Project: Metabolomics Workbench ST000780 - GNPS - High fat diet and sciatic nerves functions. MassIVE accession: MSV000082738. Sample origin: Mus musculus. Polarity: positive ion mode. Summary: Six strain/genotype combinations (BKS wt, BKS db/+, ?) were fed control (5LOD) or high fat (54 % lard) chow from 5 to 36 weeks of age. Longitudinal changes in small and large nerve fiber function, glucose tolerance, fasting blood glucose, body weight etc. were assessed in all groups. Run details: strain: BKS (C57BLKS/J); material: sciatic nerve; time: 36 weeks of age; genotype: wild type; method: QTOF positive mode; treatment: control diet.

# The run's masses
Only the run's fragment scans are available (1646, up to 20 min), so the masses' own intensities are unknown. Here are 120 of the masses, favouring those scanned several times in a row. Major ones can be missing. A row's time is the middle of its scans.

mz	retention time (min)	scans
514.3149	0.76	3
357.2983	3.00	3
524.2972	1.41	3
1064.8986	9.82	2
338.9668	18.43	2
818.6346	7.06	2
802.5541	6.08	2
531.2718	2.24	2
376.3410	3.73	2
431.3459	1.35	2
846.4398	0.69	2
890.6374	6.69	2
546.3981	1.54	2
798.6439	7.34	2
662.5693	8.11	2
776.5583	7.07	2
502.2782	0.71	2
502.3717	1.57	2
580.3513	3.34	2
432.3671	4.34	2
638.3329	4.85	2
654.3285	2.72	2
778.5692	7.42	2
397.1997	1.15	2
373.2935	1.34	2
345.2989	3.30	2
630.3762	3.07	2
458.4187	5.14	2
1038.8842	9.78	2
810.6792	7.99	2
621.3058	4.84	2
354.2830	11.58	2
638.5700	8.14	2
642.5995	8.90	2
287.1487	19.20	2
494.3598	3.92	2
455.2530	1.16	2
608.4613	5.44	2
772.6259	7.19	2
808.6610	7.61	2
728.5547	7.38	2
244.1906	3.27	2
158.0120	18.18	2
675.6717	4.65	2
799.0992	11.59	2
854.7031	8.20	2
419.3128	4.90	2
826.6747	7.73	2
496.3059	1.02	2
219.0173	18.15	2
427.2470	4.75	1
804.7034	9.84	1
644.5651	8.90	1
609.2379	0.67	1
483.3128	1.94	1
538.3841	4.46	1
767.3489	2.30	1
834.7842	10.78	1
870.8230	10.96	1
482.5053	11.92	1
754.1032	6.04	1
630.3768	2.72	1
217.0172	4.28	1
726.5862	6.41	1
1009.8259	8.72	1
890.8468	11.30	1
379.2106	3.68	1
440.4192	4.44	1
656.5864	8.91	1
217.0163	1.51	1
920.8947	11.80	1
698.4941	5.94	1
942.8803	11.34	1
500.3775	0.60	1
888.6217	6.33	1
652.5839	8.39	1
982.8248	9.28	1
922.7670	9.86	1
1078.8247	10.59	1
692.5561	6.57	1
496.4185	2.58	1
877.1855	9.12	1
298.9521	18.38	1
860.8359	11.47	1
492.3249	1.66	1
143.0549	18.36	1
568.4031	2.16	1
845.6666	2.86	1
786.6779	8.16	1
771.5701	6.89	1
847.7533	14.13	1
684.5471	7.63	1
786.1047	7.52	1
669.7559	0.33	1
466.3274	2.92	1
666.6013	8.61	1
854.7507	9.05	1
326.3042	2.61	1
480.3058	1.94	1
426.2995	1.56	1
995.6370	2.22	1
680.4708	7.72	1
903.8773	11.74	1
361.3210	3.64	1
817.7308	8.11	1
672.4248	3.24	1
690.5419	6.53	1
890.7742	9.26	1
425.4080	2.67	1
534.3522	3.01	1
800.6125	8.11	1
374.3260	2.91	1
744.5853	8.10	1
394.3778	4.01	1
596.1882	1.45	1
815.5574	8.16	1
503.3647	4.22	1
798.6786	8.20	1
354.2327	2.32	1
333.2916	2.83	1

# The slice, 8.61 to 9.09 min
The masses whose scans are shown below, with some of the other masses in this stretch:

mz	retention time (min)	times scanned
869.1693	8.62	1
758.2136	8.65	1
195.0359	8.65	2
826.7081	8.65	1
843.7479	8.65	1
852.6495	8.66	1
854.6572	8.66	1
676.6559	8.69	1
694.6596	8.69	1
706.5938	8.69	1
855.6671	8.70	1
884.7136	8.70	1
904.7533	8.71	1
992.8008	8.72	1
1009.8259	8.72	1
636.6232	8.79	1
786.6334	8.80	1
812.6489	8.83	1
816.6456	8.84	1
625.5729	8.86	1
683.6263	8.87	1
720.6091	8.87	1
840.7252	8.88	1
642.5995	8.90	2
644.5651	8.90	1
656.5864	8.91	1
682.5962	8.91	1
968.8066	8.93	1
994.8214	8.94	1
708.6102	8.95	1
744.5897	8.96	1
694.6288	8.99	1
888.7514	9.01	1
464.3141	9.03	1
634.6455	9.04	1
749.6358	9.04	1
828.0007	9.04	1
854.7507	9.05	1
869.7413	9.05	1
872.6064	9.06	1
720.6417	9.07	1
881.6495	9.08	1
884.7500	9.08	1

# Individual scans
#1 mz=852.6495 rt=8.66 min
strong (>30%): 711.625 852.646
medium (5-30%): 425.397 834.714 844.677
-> The ion is C49H91NO8P+. (p = 0.97). Likely class: Glycerophospholipids.
Assigned peaks: 425.397 C27H53O3+; 711.625 C47H83O4+; 852.646 C49H91NO8P+ (precursor)

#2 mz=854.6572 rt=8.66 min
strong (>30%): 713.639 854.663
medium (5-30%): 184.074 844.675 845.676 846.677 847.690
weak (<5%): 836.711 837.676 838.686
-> The ion is C49H93NO8P+. (p = 0.91).
Assigned peaks: 184.074 C5H15NO4P+; 854.663 C49H93NO8P+ (precursor)

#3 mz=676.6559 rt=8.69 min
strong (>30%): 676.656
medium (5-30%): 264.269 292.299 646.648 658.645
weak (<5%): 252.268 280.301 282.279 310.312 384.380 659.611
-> [M+H]+ of Cer 44:2;O2, C44H85NO3 (rule-based lipid annotation).
Assigned peaks: 252.268 C17H34N+; 264.269 C18H34N+; 280.301 C19H38N+; 282.279 C18H36NO+; 292.299 C20H38N+; 310.312 C20H40NO+; 646.648 C43H84NO2+ loss of CH2O; 658.645 C44H84NO2+ loss of H2O; 676.656 C44H86NO3+ (precursor)

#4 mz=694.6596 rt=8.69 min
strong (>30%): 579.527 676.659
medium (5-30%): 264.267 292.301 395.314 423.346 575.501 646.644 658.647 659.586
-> C44H88NO4+; most likely C44H87NO4 as [M+H]+. No structure assigned. (p = 0.88). Likely class: Sphingolipids.
Assigned peaks: 264.267 C18H34N+; 292.301 C20H38N+; 658.647 C44H84NO2+ loss of 2 H2O; 676.659 C44H86NO3+ loss of H2O

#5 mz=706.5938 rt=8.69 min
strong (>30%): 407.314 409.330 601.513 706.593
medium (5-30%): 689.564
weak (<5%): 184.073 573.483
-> The ion is C43H80NO6+. (p = 1.00).
Assigned peaks: 407.314 C25H43O4+; 409.330 C25H45O4+; 706.593 C43H80NO6+ (precursor)

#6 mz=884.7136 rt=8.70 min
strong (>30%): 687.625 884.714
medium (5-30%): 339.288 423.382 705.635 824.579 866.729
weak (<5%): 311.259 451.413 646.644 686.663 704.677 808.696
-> MGDG 18:1_24:1, C51H94O10, [M+NH4]+; monogalactosyldiacylglycerol by its class-specific fragments.
Assigned peaks: 311.259 C19H35O3+; 339.288 C21H39O3+; 423.382 C27H51O3+; 451.413 C29H55O3+; 687.625 C45H83O4+; 705.635 C45H85O5+; 884.714 C51H98NO10+ (precursor)

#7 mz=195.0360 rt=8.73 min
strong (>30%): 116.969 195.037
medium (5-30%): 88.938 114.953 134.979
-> Reads as inorganic or metal-containing ion. (p = 0.80)

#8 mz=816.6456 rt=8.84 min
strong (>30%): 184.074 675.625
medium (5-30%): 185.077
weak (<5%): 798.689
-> Precursor ion composition C46H91NO8P+; no structure assigned.
Assigned peaks: 184.074 C5H15NO4P+; 675.625 C44H83O4+

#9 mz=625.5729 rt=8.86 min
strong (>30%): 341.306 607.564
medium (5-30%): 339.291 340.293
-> Tentative composition C39H77O5+.
Assigned peaks: 339.291 C21H39O3+; 341.306 C21H41O3+; 607.564 C39H75O4+ loss of H2O

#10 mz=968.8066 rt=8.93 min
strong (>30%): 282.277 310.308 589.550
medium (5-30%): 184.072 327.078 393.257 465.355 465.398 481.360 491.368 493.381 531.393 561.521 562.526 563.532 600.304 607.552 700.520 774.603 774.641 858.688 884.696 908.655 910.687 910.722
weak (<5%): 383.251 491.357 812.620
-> Tentative composition C57H111NO8P+. (p = 0.67).
Structure candidates for C57H110NO8P [M+H]+, most likely first: 47% CCCCCCCCC=CCCCCCCCC(=O)OC(COC=CCCCCCCCCCCCCCCCC)COP(=O)(O)OCCNC(=O)CCCCCCCCCCCCCCC; 53% none of these
Assigned peaks: 184.072 C5H15NO4P+; 282.277 C18H36NO+; 561.521 C37H69O3+; 774.603 C43H85NO8P+; 774.641 C44H89NO7P+; 812.620 C46H87NO8P+; 858.688 C49H97NO8P+; 910.722 C53H101NO8P+ loss of C4H10

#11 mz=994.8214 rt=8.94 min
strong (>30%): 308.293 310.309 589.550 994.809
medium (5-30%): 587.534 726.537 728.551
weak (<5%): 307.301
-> C59H113NO8P+; most likely C59H112NO8P as [M+H]+. No structure assigned. (p = 0.86).
Assigned peaks: 307.301 C21H39O+; 308.293 C20H38NO+; 310.309 C20H40NO+; 994.809 C59H113NO8P+ (precursor)

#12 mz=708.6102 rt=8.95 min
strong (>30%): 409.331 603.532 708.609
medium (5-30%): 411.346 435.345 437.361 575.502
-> C43H78O6, [M+NH4]+: TG 40:2 or an isomer (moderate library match).
Assigned peaks: 409.331 C25H45O4+; 435.345 C27H47O4+; 437.361 C27H49O4+; 575.502 C37H67O4+; 603.532 C39H71O4+; 708.609 C43H82NO6+ (precursor)

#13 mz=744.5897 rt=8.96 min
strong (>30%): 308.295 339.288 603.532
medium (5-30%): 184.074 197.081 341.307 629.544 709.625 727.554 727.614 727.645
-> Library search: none. Candidate ion formulas, none certain: C42H83NO7P+, score 0.45.

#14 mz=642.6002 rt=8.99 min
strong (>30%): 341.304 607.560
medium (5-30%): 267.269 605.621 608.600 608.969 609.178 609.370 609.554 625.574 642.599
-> Fragments are those of a diacylglycerol. Mass fits DG 18:0_18:0, C39H76O5, as [M+NH4]+.
Assigned peaks: 267.269 C18H35O+; 341.304 C21H41O3+; 625.574 C39H77O5+ loss of NH3; 642.599 C39H80NO5+ (precursor)

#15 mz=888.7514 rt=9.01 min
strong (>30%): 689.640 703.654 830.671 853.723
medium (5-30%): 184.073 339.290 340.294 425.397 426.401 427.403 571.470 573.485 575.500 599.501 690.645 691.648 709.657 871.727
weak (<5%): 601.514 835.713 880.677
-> Tentative composition C55H100NO7+. What was isolated is the M+2 isotope of that ion.

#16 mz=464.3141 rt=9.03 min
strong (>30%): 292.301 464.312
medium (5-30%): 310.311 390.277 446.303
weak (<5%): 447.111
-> Probably LPE O-18:2, C23H46NO6P, as [M+H]+. (p = 0.80).
Assigned peaks: 292.301 C20H38N+; 310.311 C20H40NO+; 390.277 C20H41NO4P+ loss of C3H6O2; 446.303 C23H45NO5P+ loss of H2O; 464.312 C23H47NO6P+ (precursor)

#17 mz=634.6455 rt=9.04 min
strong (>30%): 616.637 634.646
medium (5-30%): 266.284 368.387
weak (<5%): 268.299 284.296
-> The ion is C42H84NO2+. (p = 1.00).
Assigned peaks: 266.284 C18H36N+; 268.299 C18H38N+; 284.296 C18H38NO+; 368.387 C24H50NO+; 616.637 C42H82NO+ loss of H2O; 634.646 C42H84NO2+ (precursor)

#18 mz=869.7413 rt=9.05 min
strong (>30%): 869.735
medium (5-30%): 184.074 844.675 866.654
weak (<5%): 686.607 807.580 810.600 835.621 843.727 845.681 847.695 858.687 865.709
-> SM 46:2;O2, C51H101N2O6P, [M+H]+; sphingomyelin by its class-specific fragments.
Assigned peaks: 184.074 C5H15NO4P+; 843.727 C49H100N2O6P+ loss of C2H2

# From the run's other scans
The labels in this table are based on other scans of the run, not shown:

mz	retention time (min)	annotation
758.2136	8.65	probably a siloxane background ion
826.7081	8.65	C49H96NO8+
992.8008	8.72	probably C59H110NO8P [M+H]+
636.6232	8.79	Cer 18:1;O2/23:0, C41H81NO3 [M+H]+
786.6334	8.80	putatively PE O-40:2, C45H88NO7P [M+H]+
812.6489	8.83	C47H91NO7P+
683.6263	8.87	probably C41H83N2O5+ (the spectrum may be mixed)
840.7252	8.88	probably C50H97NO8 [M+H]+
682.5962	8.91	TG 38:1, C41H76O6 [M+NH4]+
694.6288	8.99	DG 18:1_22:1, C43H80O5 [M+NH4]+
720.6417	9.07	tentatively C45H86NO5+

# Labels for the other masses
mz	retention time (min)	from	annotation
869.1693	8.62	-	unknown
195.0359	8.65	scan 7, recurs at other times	probably an inorganic or metal-containing ion (perhaps background, or a peak's tail)
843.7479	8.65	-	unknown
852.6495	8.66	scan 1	C49H91NO8P+
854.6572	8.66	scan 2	C49H93NO8P+
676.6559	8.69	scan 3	Cer 44:2;O2, C44H85NO3 [M+H]+
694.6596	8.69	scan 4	probably C44H87NO4 [M+H]+
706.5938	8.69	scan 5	C43H80NO6+
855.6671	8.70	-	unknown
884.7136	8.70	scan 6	MGDG 18:1_24:1, C51H94O10 [M+NH4]+
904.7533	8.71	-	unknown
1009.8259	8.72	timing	probably [M+NH4]+ of the molecule that gives 992.8008 (C59H110NO8P)
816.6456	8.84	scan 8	C46H91NO8P+
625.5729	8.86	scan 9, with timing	probably [M+H]+ of the molecule that gives 642.5995 (DG 18:0_18:0)
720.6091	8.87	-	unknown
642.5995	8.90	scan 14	DG 18:0_18:0, C39H76O5 [M+NH4]+
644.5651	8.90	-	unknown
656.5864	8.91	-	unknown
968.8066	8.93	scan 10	tentatively C57H111NO8P+
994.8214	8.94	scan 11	probably C59H112NO8P [M+H]+
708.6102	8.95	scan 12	tentatively TG 40:2 or an isomer, C43H78O6 [M+NH4]+
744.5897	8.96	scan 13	unknown
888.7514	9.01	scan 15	perhaps an isotope peak of C55H100NO7+
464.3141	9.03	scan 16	likely LPE O-18:2, C23H46NO6P [M+H]+
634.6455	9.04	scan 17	C42H84NO2+
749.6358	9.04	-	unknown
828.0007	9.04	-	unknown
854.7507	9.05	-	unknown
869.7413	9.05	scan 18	SM 46:2;O2, C51H101N2O6P [M+H]+
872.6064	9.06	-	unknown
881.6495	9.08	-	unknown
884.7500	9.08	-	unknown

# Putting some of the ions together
- At 8.72 min, 2 masses probably come from one molecule, C59H110NO8P: 992.8008 [M+H]+ and 1009.8259 [M+NH4]+.
- At 8.90 min, 2 masses probably come from one molecule, DG 18:0_18:0 (C39H76O5): 642.5995 [M+NH4]+ and 625.5729 [M+H]+.